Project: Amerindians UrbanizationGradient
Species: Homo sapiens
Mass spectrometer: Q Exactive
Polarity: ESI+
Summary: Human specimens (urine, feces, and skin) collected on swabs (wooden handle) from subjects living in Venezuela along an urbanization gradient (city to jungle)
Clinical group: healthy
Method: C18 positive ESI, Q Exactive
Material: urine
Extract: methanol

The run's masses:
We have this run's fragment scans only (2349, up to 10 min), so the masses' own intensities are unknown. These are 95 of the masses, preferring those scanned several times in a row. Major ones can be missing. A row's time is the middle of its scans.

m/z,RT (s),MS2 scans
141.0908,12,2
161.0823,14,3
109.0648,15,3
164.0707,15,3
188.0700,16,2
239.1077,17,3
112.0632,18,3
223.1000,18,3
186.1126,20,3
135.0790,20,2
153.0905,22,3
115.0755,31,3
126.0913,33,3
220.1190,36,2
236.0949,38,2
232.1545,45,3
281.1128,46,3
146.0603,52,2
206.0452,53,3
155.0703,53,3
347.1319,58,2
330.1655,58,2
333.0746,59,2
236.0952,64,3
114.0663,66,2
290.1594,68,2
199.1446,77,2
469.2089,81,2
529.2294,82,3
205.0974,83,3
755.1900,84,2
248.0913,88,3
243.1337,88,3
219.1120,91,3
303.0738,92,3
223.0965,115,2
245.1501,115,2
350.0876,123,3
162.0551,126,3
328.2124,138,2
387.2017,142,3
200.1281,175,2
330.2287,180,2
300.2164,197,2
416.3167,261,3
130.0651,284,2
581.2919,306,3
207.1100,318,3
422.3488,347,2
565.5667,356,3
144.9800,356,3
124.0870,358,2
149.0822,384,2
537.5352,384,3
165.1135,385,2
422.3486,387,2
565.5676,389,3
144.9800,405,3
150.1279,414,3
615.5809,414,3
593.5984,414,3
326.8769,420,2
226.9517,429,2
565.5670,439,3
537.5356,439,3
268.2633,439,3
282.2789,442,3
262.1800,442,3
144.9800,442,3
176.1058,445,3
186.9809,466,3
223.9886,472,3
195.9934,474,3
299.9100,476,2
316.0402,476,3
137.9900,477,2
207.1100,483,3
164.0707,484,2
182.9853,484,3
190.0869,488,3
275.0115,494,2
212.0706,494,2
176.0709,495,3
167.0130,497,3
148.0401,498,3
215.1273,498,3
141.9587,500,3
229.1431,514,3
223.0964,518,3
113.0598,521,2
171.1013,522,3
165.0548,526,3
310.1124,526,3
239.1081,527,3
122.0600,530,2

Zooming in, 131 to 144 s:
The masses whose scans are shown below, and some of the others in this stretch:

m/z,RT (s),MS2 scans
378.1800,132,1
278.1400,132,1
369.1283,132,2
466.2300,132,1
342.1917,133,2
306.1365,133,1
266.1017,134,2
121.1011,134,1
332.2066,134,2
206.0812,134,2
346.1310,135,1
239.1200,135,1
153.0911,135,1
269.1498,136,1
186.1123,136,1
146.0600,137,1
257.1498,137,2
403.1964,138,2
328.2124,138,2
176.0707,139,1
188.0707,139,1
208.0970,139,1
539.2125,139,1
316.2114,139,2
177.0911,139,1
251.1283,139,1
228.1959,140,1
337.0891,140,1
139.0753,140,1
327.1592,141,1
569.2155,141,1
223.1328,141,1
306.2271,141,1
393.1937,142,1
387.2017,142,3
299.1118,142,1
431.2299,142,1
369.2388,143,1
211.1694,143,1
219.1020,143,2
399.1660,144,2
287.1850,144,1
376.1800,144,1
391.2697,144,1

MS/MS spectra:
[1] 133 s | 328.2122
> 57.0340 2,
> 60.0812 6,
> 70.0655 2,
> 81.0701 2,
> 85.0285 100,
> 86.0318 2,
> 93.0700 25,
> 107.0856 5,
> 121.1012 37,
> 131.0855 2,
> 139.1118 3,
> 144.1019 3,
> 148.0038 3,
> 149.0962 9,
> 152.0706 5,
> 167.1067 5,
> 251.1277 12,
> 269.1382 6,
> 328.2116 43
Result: Lipid: CAR 10:2;O (C17H29NO5, [M+H]+).
Peak assignments: 60.0812 C3H10N+; 85.0285 C4H5O2+; 93.0700 C7H9+; 107.0856 C8H11+; 121.1012 C9H13+; 149.0962 C10H13O+; 152.0706 C8H10NO2+; 167.1067 C10H15O2+; 251.1277 C14H19O4+; 269.1382 C14H21O5+; 328.2116 precursor

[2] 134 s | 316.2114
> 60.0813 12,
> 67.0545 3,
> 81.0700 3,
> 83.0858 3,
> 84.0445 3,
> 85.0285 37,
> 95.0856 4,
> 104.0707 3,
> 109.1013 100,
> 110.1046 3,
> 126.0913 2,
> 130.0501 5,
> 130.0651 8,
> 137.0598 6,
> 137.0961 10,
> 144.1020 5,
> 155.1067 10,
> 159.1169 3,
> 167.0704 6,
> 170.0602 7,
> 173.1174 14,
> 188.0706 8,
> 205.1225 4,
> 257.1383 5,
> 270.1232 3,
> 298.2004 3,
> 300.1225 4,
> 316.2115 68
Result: A weak lead: CAR 9:1;O, C16H29NO5, [M+H]+. (p = 0.67).
Peak assignments: 60.0813 C3H10N+; 85.0285 C4H5O2+; 95.0856 C7H11+; 109.1013 C8H13+; 130.0501 C5H8NO3+; 130.0651 C9H8N+; 137.0598 C8H9O2+; 137.0961 C9H13O+; 144.1020 C7H14NO2+; 155.1067 C9H15O2+; 167.0704 C9H11O3+; 173.1174 C9H17O3+; 257.1383 C13H21O5+; 316.2115 precursor

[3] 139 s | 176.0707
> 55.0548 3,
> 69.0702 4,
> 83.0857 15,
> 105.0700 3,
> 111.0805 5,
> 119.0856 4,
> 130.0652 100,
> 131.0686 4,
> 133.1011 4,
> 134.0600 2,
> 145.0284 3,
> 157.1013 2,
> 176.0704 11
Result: Likely formula C10H9NO2 ([M+H]+, ion C10H10NO2+). (p = 0.95). Class: Indoles and derivatives.
Ranked candidates for C10H9NO2 [M+H]+: Indole-3-acetic acid, O=C(O)Cc1c[nH]c2ccccc12: 37%; something else: 63%
Peak assignments: 130.0652 C9H8N+; 176.0704 precursor

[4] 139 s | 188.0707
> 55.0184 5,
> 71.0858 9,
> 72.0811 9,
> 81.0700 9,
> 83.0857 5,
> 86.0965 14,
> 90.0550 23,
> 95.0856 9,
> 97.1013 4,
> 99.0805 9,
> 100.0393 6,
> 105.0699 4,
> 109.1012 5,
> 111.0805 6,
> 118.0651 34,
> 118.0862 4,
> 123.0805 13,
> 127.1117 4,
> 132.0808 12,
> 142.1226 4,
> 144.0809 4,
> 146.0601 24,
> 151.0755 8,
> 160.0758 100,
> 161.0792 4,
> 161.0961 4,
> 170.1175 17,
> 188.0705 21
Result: Composition C11H10NO2+; not identified further. (p = 0.98).
Peak assignments: 55.0184 C3H3O+; 100.0393 C4H6NO2+; 105.0699 C8H9+; 118.0651 C8H8N+; 132.0808 C9H10N+; 144.0809 C10H10N+; 146.0601 C9H8NO+; 160.0758 C10H10NO+; 188.0705 precursor

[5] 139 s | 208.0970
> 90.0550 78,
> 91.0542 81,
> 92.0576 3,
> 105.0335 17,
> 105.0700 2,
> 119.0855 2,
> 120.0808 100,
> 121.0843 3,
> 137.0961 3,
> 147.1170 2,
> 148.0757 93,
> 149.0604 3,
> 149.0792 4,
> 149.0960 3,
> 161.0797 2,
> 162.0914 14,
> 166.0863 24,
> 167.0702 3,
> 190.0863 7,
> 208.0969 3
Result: Likely formula C11H13NO3 ([M+H]+, ion C11H14NO3+). (p = 0.96).
Ranked candidates for C11H13NO3 [M+H]+: phenylacetylalanine, CC(NC(=O)Cc1ccccc1)C(=O)O: 20%; something else: 80%
Peak assignments: 90.0550 C3H8NO2+; 91.0542 C7H7+; 105.0335 C7H5O+; 120.0808 C8H10N+; 148.0757 C9H10NO+; 162.0914 C10H12NO+; 166.0863 C9H12NO2+; 190.0863 C11H12NO2+; 208.0969 precursor

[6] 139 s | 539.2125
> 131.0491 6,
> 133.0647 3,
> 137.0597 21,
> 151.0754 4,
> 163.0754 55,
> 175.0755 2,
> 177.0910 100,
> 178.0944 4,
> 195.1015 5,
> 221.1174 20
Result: Composition C26H35O12+; not identified further. (p = 0.99).
Peak assignments: 131.0491 C9H7O+; 137.0597 C8H9O2+; 163.0754 C10H11O2+; 177.0910 C11H13O2+; 195.1015 C11H15O3+; 221.1174 C13H17O3+

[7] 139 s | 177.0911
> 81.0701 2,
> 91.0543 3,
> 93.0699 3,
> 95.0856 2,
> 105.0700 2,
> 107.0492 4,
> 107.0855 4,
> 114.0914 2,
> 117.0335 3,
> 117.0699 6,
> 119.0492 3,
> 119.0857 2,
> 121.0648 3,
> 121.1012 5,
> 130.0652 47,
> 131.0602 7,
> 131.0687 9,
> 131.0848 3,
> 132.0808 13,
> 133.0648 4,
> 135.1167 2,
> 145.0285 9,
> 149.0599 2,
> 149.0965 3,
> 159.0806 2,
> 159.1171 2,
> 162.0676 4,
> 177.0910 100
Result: Composition C11H13O2+; not identified further.

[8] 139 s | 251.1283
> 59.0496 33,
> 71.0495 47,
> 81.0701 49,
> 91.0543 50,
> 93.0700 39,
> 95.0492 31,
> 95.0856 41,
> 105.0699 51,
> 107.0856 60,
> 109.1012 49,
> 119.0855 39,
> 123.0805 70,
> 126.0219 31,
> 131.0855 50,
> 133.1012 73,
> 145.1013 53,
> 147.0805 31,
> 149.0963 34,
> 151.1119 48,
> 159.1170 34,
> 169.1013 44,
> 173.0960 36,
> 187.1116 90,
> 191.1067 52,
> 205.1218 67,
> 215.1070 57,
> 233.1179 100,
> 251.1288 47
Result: Level 3: related to the [M+H-H2O]+ ion of Dihydroartemisinin, CC1CCC2C(C)C(O)OC3OC4(C)CCC1C32OO4, with -CH4 (-16.0313 Da). That gives C14H19O4+. The scaffold is a hypothesis.
Peak assignments: 71.0495 C4H7O+; 81.0701 C6H9+; 91.0543 C7H7+; 93.0700 C7H9+; 95.0492 C6H7O+; 95.0856 C7H11+; 105.0699 C8H9+; 107.0856 C8H11+; 119.0855 C9H11+; 123.0805 C8H11O+; 131.0855 C10H11+; 133.1012 C10H13+; 145.1013 C11H13+; 147.0805 C10H11O+; 149.0963 C10H13O+; 169.1013 C13H13+; 173.0960 C12H13O+; 187.1116 C13H15O+; 191.1067 C12H15O2+; 205.1218 C13H17O2+; 215.1070 C14H15O2+; 233.1179 C14H17O3+; 251.1288 precursor

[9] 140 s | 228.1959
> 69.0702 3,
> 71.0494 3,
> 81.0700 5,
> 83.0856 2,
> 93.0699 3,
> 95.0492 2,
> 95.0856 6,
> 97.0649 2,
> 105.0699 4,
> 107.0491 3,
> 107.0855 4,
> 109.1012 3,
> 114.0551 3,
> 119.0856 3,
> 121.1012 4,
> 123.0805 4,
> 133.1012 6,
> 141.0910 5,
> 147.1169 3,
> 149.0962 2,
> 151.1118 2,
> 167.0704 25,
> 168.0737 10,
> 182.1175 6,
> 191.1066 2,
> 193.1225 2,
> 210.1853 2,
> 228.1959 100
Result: Composition C13H26NO2+; not identified further. (p = 0.97).
Peak assignments: 69.0702 C5H9+; 71.0494 C4H7O+; 81.0700 C6H9+; 83.0856 C6H11+; 93.0699 C7H9+; 95.0492 C6H7O+; 95.0856 C7H11+; 97.0649 C6H9O+; 105.0699 C8H9+; 107.0491 C7H7O+; 107.0855 C8H11+; 109.1012 C8H13+; 119.0856 C9H11+; 121.1012 C9H13+; 123.0805 C8H11O+; 133.1012 C10H13+; 141.0910 C8H13O2+; 147.1169 C11H15+; 151.1118 C10H15O+; 210.1853 C13H24NO+; 228.1959 precursor

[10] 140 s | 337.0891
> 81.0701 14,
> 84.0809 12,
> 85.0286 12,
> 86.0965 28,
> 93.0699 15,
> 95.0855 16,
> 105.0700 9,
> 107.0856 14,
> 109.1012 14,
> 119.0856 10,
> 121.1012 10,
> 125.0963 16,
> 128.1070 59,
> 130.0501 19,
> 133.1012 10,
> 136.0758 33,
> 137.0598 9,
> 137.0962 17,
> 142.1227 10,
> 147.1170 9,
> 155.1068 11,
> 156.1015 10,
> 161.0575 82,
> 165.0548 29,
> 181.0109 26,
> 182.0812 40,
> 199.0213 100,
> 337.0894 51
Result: Losses from the precursor: C6H8O6 to 161.0575. Fragments with one fitting formula: 155.1068 C9H15O2+, 137.0962 C9H13O+, 136.0758 C8H10NO+, 133.1012 C10H13+, 130.0501 C5H8NO3+, 128.1070 C7H14NO+, 125.0963 C8H13O+, 121.1012 C9H13+, 119.0856 C9H11+, 109.1012 C8H13+, 107.0856 C8H11+, 105.0700 C8H9+, 95.0855 C7H11+, 93.0699 C7H9+, 86.0965 C5H12N+, 85.0286 C4H5O2+, 84.0809 C5H10N+, 81.0701 C6H9+. Possible markers: 136.0758 (tyrosine immonium), 86.0965 (leucine or isoleucine immonium).

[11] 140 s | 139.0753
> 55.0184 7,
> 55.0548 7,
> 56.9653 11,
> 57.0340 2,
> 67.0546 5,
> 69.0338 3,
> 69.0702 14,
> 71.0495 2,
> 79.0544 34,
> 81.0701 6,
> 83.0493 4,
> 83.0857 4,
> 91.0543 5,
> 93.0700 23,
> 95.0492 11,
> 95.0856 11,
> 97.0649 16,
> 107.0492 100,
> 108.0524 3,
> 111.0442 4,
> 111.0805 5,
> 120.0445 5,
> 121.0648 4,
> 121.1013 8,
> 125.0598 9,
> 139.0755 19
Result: Composition C8H11O2+; not identified further. (p = 1.00).
Peak assignments: 55.0184 C3H3O+; 55.0548 C4H7+; 67.0546 C5H7+; 69.0702 C5H9+; 79.0544 C6H7+; 81.0701 C6H9+; 83.0493 C5H7O+; 91.0543 C7H7+; 93.0700 C7H9+; 95.0492 C6H7O+; 95.0856 C7H11+; 97.0649 C6H9O+; 107.0492 C7H7O+; 111.0805 C7H11O+; 121.0648 C8H9O+; 125.0598 C7H9O2+; 139.0755 precursor

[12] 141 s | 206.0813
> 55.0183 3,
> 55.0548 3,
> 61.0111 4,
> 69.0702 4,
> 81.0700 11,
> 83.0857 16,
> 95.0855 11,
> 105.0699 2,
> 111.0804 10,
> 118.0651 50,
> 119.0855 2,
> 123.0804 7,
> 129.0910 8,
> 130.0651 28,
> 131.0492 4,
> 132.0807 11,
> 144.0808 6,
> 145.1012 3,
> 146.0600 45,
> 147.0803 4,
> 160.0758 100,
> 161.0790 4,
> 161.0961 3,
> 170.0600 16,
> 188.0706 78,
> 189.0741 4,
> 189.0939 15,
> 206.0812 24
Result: Tentative: Indolelactic acid (C11H11NO3, [M+H]+), O=C(O)C(O)Cc1c[nH]c2ccccc12, or a close isomer.
Peak assignments: 118.0651 C8H8N+; 130.0651 C9H8N+; 132.0807 C9H10N+; 144.0808 C10H10N+; 146.0600 C9H8NO+; 160.0758 C10H10NO+; 170.0600 C11H8NO+; 188.0706 C11H10NO2+; 206.0812 precursor

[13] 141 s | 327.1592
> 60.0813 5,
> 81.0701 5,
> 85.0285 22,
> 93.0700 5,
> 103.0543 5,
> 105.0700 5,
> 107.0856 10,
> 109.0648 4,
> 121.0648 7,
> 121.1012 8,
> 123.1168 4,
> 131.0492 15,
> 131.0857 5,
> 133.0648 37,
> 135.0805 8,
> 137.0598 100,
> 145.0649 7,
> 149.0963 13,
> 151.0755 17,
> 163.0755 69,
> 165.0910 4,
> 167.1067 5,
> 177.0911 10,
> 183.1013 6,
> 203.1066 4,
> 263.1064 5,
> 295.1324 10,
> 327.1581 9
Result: Composition C20H23O4+; not identified further. (p = 1.00).
Peak assignments: 81.0701 C6H9+; 85.0285 C4H5O2+; 93.0700 C7H9+; 103.0543 C8H7+; 105.0700 C8H9+; 107.0856 C8H11+; 121.0648 C8H9O+; 121.1012 C9H13+; 123.1168 C9H15+; 131.0492 C9H7O+; 131.0857 C10H11+; 133.0648 C9H9O+; 135.0805 C9H11O+; 137.0598 C8H9O2+; 145.0649 C10H9O+; 149.0963 C10H13O+; 151.0755 C9H11O2+; 163.0755 C10H11O2+; 165.0910 C10H13O2+; 167.1067 C10H15O2+; 177.0911 C11H13O2+; 183.1013 C10H15O3+; 263.1064 C18H15O2+; 295.1324 C19H19O3+; 327.1581 precursor

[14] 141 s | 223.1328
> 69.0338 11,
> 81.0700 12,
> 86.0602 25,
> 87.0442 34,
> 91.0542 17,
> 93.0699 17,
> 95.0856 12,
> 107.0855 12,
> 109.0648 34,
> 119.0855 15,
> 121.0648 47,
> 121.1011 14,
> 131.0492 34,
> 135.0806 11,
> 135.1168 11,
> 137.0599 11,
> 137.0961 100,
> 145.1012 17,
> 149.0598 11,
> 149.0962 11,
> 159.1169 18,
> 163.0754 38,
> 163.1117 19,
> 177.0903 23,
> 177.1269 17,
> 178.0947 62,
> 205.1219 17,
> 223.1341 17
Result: Likely formula C13H18O3 ([M+H]+, ion C13H19O3+). (p = 0.78).
Peak assignments: 69.0338 C4H5O+; 81.0700 C6H9+; 87.0442 C4H7O2+; 91.0542 C7H7+; 93.0699 C7H9+; 95.0856 C7H11+; 107.0855 C8H11+; 109.0648 C7H9O+; 119.0855 C9H11+; 121.0648 C8H9O+; 121.1011 C9H13+; 135.0806 C9H11O+; 135.1168 C10H15+; 137.0599 C8H9O2+; 137.0961 C9H13O+; 145.1012 C11H13+; 149.0598 C9H9O2+; 149.0962 C10H13O+; 159.1169 C12H15+; 163.0754 C10H11O2+; 163.1117 C11H15O+; 177.0903 C11H13O2+; 177.1269 C12H17O+; 205.1219 C13H17O2+; 223.1341 precursor

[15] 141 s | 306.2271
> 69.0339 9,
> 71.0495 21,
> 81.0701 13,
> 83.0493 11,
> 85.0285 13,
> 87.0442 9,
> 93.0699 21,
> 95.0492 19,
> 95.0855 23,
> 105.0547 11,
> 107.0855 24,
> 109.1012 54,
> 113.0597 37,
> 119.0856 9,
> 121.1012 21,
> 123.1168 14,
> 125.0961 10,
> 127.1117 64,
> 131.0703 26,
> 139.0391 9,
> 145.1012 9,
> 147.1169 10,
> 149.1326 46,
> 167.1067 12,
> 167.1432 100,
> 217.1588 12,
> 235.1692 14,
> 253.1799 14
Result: Tentative composition C15H32NO5+. (p = 0.86).
Peak assignments: 69.0339 C4H5O+; 71.0495 C4H7O+; 81.0701 C6H9+; 83.0493 C5H7O+; 85.0285 C4H5O2+; 87.0442 C4H7O2+; 93.0699 C7H9+; 95.0492 C6H7O+; 95.0855 C7H11+; 105.0547 C4H9O3+; 107.0855 C8H11+; 109.1012 C8H13+; 113.0597 C6H9O2+; 119.0856 C9H11+; 121.1012 C9H13+; 123.1168 C9H15+; 125.0961 C8H13O+; 127.1117 C8H15O+; 131.0703 C6H11O3+; 139.0391 C7H7O3+; 145.1012 C11H13+; 147.1169 C11H15+; 149.1326 C11H17+; 167.1067 C10H15O2+; 167.1432 C11H19O+; 217.1588 C15H21O+; 235.1692 C15H23O2+; 253.1799 C15H25O3+

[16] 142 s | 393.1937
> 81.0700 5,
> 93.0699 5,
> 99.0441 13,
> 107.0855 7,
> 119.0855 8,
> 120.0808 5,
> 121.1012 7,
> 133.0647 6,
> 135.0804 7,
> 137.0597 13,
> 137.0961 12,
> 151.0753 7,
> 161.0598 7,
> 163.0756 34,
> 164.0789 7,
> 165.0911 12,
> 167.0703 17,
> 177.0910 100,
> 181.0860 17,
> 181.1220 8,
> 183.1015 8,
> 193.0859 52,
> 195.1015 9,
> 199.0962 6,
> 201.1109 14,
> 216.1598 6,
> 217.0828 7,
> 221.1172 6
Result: Fragments with one fitting formula: 137.0961 C9H13O+, 135.0804 C9H11O+, 121.1012 C9H13+, 120.0808 C8H10N+, 119.0855 C9H11+, 107.0855 C8H11+, 99.0441 C5H7O2+, 93.0699 C7H9+.

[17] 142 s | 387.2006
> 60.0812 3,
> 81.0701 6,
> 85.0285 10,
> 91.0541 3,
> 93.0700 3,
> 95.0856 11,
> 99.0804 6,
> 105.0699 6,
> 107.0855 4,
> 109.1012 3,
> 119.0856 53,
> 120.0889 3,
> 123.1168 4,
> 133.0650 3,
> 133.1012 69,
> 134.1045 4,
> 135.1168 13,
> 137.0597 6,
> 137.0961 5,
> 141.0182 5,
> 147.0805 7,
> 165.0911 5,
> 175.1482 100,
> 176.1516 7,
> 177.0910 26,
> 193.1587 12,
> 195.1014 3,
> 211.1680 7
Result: Likely formula C19H30O8 ([M+H]+, ion C19H31O8+). (p = 0.81).
Peak assignments: 81.0701 C6H9+; 85.0285 C4H5O2+; 95.0856 C7H11+; 99.0804 C6H11O+; 105.0699 C8H9+; 107.0855 C8H11+; 119.0856 C9H11+; 133.1012 C10H13+; 135.1168 C10H15+; 137.0597 C8H9O2+; 137.0961 C9H13O+; 141.0182 C6H5O4+; 147.0805 C10H11O+; 165.0911 C10H13O2+; 175.1482 C13H19+; 177.0910 C11H13O2+; 193.1587 C13H21O+

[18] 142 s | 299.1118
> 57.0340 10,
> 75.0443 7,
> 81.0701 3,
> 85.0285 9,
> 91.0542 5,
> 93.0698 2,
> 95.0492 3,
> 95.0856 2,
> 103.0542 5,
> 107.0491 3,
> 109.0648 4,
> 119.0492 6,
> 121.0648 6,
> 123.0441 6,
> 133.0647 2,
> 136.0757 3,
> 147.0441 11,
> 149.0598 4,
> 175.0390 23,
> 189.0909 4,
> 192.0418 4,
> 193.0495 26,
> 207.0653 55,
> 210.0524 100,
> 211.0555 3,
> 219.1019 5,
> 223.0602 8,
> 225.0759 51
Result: Likely formula C14H18O7 ([M+H]+, ion C14H19O7+). (p = 0.86).
Ranked candidates for C14H18O7 [M+H]+: COc1cc(C=CC(=O)O)cc(OC)c1OCC(O)CO (in silico): 5%; COc1cc(C=CC(=O)O)cc(OC)c1OC(CO)CO (in silico): 5%; something else: 90%
Peak assignments: 57.0340 C3H5O+; 75.0443 C3H7O2+; 85.0285 C4H5O2+; 91.0542 C7H7+; 103.0542 C8H7+; 119.0492 C8H7O+; 121.0648 C8H9O+; 123.0441 C7H7O2+; 147.0441 C9H7O2+; 149.0598 C9H9O2+; 193.0495 C10H9O4+; 207.0653 C11H11O4+; 210.0524 C10H10O5+•; 219.1019 C13H15O3+; 223.0602 C11H11O5+; 225.0759 C11H13O5+

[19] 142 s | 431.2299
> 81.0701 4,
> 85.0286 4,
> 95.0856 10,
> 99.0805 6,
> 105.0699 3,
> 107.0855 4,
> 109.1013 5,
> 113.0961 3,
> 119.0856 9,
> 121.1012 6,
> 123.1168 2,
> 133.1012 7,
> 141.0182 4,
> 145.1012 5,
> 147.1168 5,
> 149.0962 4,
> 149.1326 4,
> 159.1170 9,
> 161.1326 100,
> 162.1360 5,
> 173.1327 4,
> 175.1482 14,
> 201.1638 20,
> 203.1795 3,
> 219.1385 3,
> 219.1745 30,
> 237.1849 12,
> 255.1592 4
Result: Tentative composition C21H35O9+. (p = 0.63).
Peak assignments: 95.0856 C7H11+; 99.0805 C6H11O+; 107.0855 C8H11+; 109.1013 C8H13+; 119.0856 C9H11+; 121.1012 C9H13+; 133.1012 C10H13+; 145.1012 C11H13+; 147.1168 C11H15+; 149.0962 C10H13O+; 149.1326 C11H17+; 159.1170 C12H15+; 161.1326 C12H17+; 175.1482 C13H19+; 201.1638 C15H21+; 219.1745 C15H23O+; 237.1849 C15H25O2+

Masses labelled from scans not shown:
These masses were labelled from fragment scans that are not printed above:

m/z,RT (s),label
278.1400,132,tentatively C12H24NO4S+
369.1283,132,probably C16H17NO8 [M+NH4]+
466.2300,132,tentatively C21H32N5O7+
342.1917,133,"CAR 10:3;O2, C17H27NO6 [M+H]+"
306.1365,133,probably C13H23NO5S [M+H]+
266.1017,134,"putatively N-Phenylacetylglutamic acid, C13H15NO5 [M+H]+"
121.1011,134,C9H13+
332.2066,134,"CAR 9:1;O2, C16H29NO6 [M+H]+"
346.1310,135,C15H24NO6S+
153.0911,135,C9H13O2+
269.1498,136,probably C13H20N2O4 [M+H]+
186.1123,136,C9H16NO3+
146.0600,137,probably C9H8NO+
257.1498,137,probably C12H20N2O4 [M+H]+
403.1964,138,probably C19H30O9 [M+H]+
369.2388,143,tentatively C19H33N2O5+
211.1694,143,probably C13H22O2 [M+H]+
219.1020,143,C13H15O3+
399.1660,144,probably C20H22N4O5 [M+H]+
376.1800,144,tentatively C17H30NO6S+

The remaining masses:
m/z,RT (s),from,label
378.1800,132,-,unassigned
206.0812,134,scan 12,"tentatively Indolelactic acid or an isomer, C11H11NO3 [M+H]+"
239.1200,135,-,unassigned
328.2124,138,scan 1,"CAR 10:2;O, C17H29NO5 [M+H]+"
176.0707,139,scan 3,probably C10H9NO2 [M+H]+
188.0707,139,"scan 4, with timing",probably [M+H-H2O]+ of the molecule that gives 206.0812 (tentatively Indolelactic acid or an isomer)
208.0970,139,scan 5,probably C11H13NO3 [M+H]+
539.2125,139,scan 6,C26H35O12+
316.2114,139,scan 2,"tentatively CAR 9:1;O, C16H29NO5 [M+H]+"
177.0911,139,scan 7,probably C11H13O2+
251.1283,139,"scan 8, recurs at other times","C14H19O4+ (perhaps background, or a peak's tail)"
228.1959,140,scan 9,C13H26NO2+
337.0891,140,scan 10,unassigned
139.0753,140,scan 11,C8H11O2+
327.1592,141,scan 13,C20H23O4+
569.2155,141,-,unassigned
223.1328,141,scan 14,probably C13H18O3 [M+H]+
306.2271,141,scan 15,tentatively C15H32NO5+
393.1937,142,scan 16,unassigned
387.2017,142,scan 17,probably C19H30O8 [M+H]+
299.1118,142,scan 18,probably C14H18O7 [M+H]+
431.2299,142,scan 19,tentatively C21H35O9+
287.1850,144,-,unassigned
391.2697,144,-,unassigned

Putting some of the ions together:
- At 134 s, 2 masses probably come from one molecule, tentatively Indolelactic acid or an isomer (C11H11NO3): 206.0812 [M+H]+ and 188.0707 [M+H-H2O]+.